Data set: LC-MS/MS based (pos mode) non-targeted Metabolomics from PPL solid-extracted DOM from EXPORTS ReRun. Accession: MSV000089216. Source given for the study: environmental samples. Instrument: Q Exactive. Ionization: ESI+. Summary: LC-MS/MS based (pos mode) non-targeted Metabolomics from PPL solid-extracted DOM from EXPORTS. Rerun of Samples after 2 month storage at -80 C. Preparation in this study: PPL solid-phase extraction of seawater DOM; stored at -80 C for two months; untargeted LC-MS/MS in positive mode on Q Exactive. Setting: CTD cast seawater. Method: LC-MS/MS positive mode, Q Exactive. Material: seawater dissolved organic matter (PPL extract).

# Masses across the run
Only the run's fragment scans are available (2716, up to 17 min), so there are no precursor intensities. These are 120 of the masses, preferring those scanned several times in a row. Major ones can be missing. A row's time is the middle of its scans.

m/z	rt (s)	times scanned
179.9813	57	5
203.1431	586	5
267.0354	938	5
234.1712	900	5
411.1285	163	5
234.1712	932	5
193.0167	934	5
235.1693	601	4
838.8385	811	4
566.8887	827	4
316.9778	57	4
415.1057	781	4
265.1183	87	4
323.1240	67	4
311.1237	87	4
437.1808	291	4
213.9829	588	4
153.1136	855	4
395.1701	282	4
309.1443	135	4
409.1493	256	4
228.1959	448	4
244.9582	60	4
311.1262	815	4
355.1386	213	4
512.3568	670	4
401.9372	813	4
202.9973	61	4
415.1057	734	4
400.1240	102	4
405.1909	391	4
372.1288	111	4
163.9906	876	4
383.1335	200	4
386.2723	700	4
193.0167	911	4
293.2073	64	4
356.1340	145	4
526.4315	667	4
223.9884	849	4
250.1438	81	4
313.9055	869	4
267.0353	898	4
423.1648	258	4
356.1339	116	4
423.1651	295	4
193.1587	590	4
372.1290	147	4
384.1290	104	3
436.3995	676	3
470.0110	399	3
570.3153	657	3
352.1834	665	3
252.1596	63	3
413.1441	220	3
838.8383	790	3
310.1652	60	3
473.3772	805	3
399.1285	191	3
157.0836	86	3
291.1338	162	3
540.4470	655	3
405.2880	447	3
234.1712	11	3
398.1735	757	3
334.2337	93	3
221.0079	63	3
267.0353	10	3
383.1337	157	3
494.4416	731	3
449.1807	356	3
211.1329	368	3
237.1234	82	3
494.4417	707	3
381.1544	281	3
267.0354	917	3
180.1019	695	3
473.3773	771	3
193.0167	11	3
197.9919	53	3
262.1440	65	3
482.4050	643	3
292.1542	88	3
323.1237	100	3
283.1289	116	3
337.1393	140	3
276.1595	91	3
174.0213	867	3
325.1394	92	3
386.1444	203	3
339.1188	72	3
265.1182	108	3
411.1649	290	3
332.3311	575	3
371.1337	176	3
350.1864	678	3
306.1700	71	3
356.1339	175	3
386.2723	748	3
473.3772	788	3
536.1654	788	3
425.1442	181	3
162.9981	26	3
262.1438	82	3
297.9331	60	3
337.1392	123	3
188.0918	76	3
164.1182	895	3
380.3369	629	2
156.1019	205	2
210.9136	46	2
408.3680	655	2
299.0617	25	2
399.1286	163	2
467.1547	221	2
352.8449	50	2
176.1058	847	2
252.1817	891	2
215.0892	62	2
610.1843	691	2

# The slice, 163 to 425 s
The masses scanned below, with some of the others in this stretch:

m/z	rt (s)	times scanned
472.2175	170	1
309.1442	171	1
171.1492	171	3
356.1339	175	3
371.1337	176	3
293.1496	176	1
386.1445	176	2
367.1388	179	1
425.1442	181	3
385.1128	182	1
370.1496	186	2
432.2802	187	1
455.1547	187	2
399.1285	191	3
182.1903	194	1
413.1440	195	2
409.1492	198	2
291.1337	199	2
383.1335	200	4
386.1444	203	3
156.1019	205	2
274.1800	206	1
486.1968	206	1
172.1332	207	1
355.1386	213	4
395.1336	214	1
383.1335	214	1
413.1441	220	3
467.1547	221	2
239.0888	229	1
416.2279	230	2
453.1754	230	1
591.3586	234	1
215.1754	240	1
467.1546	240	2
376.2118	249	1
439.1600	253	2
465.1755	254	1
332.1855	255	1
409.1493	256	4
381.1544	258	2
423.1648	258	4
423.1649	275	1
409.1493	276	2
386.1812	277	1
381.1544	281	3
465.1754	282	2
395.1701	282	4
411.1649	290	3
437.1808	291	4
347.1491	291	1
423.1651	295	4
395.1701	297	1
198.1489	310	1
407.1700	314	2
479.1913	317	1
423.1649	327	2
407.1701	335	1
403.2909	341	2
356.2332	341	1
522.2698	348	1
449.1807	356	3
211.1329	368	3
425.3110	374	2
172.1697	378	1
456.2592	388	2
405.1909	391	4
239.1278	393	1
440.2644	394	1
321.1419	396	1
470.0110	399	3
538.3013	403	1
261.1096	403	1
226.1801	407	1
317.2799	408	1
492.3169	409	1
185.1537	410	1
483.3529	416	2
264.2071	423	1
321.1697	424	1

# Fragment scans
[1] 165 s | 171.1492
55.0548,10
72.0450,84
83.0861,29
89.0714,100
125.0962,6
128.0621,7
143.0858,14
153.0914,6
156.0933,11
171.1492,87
Tentatively 3-Cyclohexyl-1,1-dimethylurea, CN(C)C(=O)NC1CCCCC1 (C9H18N2O, [M+H]+). Estimated probability 0.54.
Candidates for C9H18N2O [M+H]+, with the chance of each: 3-Cyclohexyl-1,1-dimethylurea, CN(C)C(=O)NC1CCCCC1 (0.54); something else (0.46)
Peaks: 171.1492: C9H19N2O+ (precursor); 125.0962: C8H13O+ (CH6N2 lost); 89.0714: C3H9N2O+ (C6H10 lost); 83.0861: C6H11+ (C3H8N2O lost); 72.0450: C3H6NO+ (C6H13N lost); 55.0548: C4H7+

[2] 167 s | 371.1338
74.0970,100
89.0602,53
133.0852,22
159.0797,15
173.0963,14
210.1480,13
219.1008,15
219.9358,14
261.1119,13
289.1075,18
The ion is C17H23O9+. This scan alone may not settle the call.

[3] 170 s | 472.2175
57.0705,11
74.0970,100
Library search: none. Tentative formulas, best first: C22H34NO10+, score 0.78. Fragments with one fitting formula: 74.0970 C4H12N+, 57.0705 C4H9+.

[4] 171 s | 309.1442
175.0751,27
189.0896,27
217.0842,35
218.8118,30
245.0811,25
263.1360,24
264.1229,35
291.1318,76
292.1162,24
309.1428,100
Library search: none. No confident formula. Losses from the precursor: CH3NO to 264.1229.

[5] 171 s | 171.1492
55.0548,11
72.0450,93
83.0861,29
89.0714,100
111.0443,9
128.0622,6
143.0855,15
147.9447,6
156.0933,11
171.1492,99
Tentatively 3-Cyclohexyl-1,1-dimethylurea, CN(C)C(=O)NC1CCCCC1 (C9H18N2O, [M+H]+). Estimated probability 0.54.
Candidates for C9H18N2O [M+H]+, with the chance of each: 3-Cyclohexyl-1,1-dimethylurea, CN(C)C(=O)NC1CCCCC1 (0.54); something else (0.46)
Peaks: 171.1492: C9H19N2O+ (precursor); 89.0714: C3H9N2O+ (C6H10 lost); 83.0861: C6H11+ (C3H8N2O lost); 72.0450: C3H6NO+ (C6H13N lost); 55.0548: C4H7+

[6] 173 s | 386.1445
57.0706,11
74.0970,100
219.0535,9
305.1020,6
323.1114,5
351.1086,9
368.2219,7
Ion formula probably C17H24NO9+. This ion alone may not settle the call. Estimated probability 0.88.
Peaks: 351.1086: C17H19O8+ (H2O + NH3 lost); 305.1020: C16H17O6+; 57.0706: C4H9+

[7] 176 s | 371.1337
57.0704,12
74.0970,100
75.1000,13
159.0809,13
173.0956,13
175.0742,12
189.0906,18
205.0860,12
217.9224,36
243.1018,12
Ion C17H23O9+, likely [M+H]+ of C17H22O9; structure open.

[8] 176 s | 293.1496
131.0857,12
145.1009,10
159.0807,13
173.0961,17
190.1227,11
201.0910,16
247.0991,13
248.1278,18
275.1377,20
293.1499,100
The ion is C15H21N2O4+. This scan alone may not settle the call. Estimated probability 0.96.
Candidates for C15H20N2O4 [M+H]+, with the chance of each: Bripiodionen, CC(C)C1OC(=C2C(=O)C(CC(N)=O)N=C2O)C=CC1C (0.15); Epiderstatin, CC1CC(C)C(O)=NC1=CC(=O)CC1CC(=O)N=C(O)C1 (0.11); CC1CC(C)C(O)=C(C(=N)CC2CC(=O)NC(=O)C2)C1=O (0.03); something else (0.71)
Peaks: 293.1499: C15H21N2O4+ (precursor); 201.0910: C13H13O2+ (C2H8N2O2 lost); 190.1227: C12H16NO+; 173.0961: C12H13O+; 159.0807: C11H11O+; 145.1009: C11H13+; 131.0857: C10H11+

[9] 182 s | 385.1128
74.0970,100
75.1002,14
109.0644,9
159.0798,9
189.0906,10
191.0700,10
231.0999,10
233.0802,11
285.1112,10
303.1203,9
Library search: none. No confident formula. Fragments with one fitting formula: 74.0970 C4H12N+.

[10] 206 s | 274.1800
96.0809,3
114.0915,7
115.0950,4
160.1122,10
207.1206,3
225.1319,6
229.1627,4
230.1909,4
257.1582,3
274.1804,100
Ion C17H24NO2+, likely [M+H]+ of C17H23NO2; structure open.

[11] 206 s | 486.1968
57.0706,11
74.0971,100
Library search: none. Tentative formulas, best first: C22H32NO11+, score 0.46. Fragments with one fitting formula: 74.0971 C4H12N+.

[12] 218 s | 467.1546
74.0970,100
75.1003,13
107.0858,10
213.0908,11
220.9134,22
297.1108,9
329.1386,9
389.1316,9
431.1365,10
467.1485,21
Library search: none. No confident formula. Fragments with one fitting formula: 107.0858 C8H11+, 74.0970 C4H12N+.

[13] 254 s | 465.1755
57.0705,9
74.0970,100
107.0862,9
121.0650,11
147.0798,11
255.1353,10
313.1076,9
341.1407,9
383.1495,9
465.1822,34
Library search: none. No confident formula. Fragments with one fitting formula: 121.0650 C8H9O+, 107.0862 C8H11+, 74.0970 C4H12N+, 57.0705 C4H9+.

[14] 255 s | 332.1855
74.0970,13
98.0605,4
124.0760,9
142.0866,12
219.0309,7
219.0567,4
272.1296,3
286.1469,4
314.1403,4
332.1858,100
Ion formula probably C19H26NO4+. Estimated probability 0.88.
Peaks: 332.1858: C19H26NO4+ (precursor); 272.1296: C16H18NO3+ (C3H8O lost); 142.0866: C7H12NO2+; 124.0760: C7H10NO+; 98.0605: C5H8NO+; 74.0970: C4H12N+

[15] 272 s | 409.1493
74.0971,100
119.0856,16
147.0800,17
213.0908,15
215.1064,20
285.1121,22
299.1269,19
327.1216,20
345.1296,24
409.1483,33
Ion formula probably C20H25O9+. This scan alone may not settle the call.

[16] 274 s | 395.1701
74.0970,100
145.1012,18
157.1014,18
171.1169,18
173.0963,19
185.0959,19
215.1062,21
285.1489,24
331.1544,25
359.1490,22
Ion C20H27O8+, likely [M+H]+ of C20H26O8; structure open. Estimated probability 0.96.
Candidates for C20H26O8 [M+H]+, with the chance of each: Glaucarubolone, CC1=CC(=O)C(O)C2(C)C1CC1OC(=O)C(O)C3C(C)C(O)C4(O)OCC13C42 (0.10); something else (0.90)
Peaks: 359.1490: C20H23O6+ (2 H2O lost); 331.1544: C19H23O5+ (CH2O2 + H2O lost); 285.1489: C18H21O3+; 185.0959: C13H13O+; 173.0963: C12H13O+; 171.1169: C13H15+; 157.1014: C12H13+; 145.1012: C11H13+

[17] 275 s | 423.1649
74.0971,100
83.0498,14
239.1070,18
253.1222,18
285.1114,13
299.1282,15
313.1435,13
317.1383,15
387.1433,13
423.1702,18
Ion C21H27O9+, likely [M+H]+ of C21H26O9; structure open. Estimated probability 0.84.
Peaks: 423.1702: C21H27O9+ (precursor); 313.1435: C19H21O4+; 299.1282: C18H19O4+; 253.1222: C17H17O2+; 239.1070: C16H15O2+; 83.0498: C5H7O+

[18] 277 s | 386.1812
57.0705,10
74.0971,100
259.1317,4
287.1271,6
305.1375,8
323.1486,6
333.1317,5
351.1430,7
Ion formula probably C18H28NO8+. This ion alone may not settle the call. Estimated probability 0.88.
Peaks: 57.0705: C4H9+

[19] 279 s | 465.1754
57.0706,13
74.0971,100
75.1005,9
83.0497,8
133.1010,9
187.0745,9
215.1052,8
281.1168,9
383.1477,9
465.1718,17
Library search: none. No confident formula. Fragments with one fitting formula: 83.0497 C5H7O+, 74.0971 C4H12N+.

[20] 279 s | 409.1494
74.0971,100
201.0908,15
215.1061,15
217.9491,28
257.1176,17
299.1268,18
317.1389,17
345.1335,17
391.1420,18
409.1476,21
Ion C20H25O9+, likely [M+H]+ of C20H24O9; structure open. Estimated probability 0.92.
Candidates for C20H24O9 [M+H]+, with the chance of each: Eurycomanone, C=C1C(O)C2(O)OCC34C(CC5C(C)=CC(=O)C(O)C5(C)C23)OC(=O)C(O)C14O (0.20); CC1=CC(=O)C(O)C2(C)C1CC1OC(=O)C(O)C3(O)C(C)C4(O)C(=O)OCC13C42 (0.11); CC1C(=O)OC2C(O)C34C5CC(C(C)(C)C)C36CC(=O)OC6OC4(C(=O)O5)C12O (0.07); CC1C(=O)OC2CC34C5OC(=O)C3(OC3OC(=O)C(O)C34C(C(C)(C)C)C5O)C21 (0.04); something else (0.58)
Peaks: 409.1476: C20H25O9+ (precursor); 345.1335: C19H21O6+ (CH2O2 + H2O lost); 317.1389: C18H21O5+ (C2H4O4 lost); 257.1176: C16H17O3+; 201.0908: C13H13O2+

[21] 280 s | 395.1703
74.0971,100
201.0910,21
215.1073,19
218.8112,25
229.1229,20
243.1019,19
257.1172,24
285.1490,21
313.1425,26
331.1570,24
Ion C20H27O8+, likely [M+H]+ of C20H26O8; structure open. Estimated probability 0.94.
Peaks: 285.1490: C18H21O3+; 257.1172: C16H17O3+; 243.1019: C15H15O3+; 229.1229: C15H17O2+; 215.1073: C14H15O2+; 201.0910: C13H13O2+

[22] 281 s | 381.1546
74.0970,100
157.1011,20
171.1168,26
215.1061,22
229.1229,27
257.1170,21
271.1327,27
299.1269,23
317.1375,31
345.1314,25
Ion C19H25O8+, likely [M+H]+ of C19H24O8; structure open. This scan alone may not settle the call. Estimated probability 0.89.
Peaks: 229.1229: C15H17O2+; 171.1168: C13H15+; 157.1011: C12H13+

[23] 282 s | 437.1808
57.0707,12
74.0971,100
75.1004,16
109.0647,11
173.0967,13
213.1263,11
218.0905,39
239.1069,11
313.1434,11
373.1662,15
Ion formula probably C22H29O9+. This scan alone may not settle the call. Some main peaks are unassigned, so the spectrum may be mixed.

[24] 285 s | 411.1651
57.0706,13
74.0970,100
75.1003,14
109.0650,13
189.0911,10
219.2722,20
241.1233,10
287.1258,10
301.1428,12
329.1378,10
Ion C20H27O9+, likely [M+H]+ of C20H26O9; structure open. Some main peaks are unassigned, so the spectrum may be mixed.

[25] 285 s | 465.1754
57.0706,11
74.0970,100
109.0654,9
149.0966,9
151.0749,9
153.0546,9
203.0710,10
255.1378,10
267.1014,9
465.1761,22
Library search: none. No confident formula. Fragments with one fitting formula: 149.0966 C10H13O+, 109.0654 C7H9O+, 74.0970 C4H12N+.

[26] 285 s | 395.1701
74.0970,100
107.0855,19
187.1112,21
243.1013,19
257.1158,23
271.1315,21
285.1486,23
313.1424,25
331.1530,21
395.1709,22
The ion is C20H27O8+. This scan alone may not settle the call.

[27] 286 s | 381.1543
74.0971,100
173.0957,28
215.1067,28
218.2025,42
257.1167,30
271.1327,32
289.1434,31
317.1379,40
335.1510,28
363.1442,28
Ion C19H25O8+, likely [M+H]+ of C19H24O8; structure open. Estimated probability 0.94.
Peaks: 363.1442: C19H23O7+ (H2O lost); 335.1510: C18H23O6+ (CH2O2 lost); 289.1434: C17H21O4+ (C2H4O4 lost); 215.1067: C14H15O2+; 173.0957: C12H13O+

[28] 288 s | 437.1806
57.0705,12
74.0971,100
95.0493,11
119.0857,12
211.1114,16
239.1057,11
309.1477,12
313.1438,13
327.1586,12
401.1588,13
Ion formula probably C22H29O9+.

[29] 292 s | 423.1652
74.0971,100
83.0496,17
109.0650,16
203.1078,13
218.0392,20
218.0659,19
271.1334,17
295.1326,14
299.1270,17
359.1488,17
The ion is C21H27O9+. This scan alone may not settle the call.

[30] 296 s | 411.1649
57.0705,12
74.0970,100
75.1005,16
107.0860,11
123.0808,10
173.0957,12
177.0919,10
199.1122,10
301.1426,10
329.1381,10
Ion C20H27O9+, likely [M+H]+ of C20H26O9; structure open. Some main peaks are unassigned, so the spectrum may be mixed.

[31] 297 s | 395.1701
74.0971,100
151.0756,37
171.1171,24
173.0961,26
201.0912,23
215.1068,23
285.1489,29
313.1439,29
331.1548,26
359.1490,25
Ion C20H27O8+, likely [M+H]+ of C20H26O8; structure open. Estimated probability 0.88.
Peaks: 359.1490: C20H23O6+ (2 H2O lost); 331.1548: C19H23O5+ (CH2O2 + H2O lost); 313.1439: C19H21O4+; 285.1489: C18H21O3+; 215.1068: C14H15O2+; 201.0912: C13H13O2+; 173.0961: C12H13O+; 171.1171: C13H15+; 151.0756: C9H11O2+

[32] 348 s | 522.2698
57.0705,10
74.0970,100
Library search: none. Tentative formulas, best first: C27H40NO9+, score 0.67. Fragments with one fitting formula: 74.0970 C4H12N+, 57.0705 C4H9+.

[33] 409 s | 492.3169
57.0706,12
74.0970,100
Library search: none. Tentative formulas, best first: C24H46NO9+, score 0.40. Fragments with one fitting formula: 74.0970 C4H12N+.

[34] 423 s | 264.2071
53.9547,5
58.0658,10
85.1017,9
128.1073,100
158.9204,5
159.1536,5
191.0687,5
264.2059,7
Ion C15H26N3O+, likely [M+H]+ of C15H25N3O; structure open. Estimated probability 0.88.
Peaks: 264.2059: C15H26N3O+ (precursor); 128.1073: C7H14NO+; 85.1017: C6H13+; 58.0658: C3H8N+

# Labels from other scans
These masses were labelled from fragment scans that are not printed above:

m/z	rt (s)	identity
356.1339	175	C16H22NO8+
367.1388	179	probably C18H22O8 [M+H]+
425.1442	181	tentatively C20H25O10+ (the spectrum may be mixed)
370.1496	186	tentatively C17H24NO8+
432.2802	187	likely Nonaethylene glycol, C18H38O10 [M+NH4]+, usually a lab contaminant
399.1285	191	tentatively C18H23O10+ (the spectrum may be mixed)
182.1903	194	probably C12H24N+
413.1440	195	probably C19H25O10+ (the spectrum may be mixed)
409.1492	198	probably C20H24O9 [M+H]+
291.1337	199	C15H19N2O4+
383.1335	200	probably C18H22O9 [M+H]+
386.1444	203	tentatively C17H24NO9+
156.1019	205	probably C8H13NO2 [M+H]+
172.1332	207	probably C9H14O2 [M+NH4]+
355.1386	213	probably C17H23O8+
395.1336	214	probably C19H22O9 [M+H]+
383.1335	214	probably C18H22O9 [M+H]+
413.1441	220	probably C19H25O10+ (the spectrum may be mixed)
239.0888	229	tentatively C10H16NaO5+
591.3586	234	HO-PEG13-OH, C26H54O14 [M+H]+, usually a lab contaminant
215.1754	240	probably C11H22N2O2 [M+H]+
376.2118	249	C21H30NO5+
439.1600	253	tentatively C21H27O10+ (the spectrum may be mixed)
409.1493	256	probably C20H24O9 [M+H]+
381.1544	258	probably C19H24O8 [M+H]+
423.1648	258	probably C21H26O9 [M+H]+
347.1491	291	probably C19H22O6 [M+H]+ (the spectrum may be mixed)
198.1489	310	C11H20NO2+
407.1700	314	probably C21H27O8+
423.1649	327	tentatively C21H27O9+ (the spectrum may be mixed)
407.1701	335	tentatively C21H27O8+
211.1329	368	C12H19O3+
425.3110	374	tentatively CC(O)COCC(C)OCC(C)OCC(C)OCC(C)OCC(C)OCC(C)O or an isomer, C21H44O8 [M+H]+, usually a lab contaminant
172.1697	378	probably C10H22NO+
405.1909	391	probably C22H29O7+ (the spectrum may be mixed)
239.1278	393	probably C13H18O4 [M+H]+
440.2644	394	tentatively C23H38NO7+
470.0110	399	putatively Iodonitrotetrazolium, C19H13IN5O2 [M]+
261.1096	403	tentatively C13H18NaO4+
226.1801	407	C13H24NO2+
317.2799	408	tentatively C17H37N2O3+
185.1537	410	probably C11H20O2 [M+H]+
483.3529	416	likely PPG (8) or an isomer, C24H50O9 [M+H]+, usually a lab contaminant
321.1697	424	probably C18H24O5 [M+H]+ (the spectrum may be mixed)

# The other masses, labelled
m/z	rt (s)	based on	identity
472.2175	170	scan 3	no label
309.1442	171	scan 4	no label
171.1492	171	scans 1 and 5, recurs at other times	tentatively 3-Cyclohexyl-1,1-dimethylurea, C9H18N2O [M+H]+ (perhaps background, or a peak's tail)
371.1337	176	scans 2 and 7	probably C17H22O9 [M+H]+
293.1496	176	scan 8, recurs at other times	probably C15H21N2O4+ (perhaps background, or a peak's tail)
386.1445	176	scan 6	tentatively C17H24NO9+
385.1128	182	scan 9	no label
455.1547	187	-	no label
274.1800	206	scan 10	probably C17H23NO2 [M+H]+
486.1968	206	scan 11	no label
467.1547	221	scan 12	no label
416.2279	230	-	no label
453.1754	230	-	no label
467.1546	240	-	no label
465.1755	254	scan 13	no label
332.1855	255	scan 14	tentatively C19H26NO4+
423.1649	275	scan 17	probably C21H26O9 [M+H]+
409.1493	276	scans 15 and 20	probably C20H24O9 [M+H]+
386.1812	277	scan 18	tentatively C18H28NO8+
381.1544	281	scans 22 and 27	probably C19H24O8 [M+H]+
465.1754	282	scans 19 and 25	no label
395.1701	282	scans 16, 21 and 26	probably C20H26O8 [M+H]+
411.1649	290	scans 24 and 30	probably C20H26O9 [M+H]+ (the spectrum may be mixed)
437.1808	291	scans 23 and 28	tentatively C22H29O9+ (the spectrum may be mixed)
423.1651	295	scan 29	probably C21H27O9+
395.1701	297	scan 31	probably C20H26O8 [M+H]+
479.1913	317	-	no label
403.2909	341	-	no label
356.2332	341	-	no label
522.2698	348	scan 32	no label
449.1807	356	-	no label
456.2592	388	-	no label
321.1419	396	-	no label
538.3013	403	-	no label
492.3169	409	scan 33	no label
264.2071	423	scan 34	probably C15H25N3O [M+H]+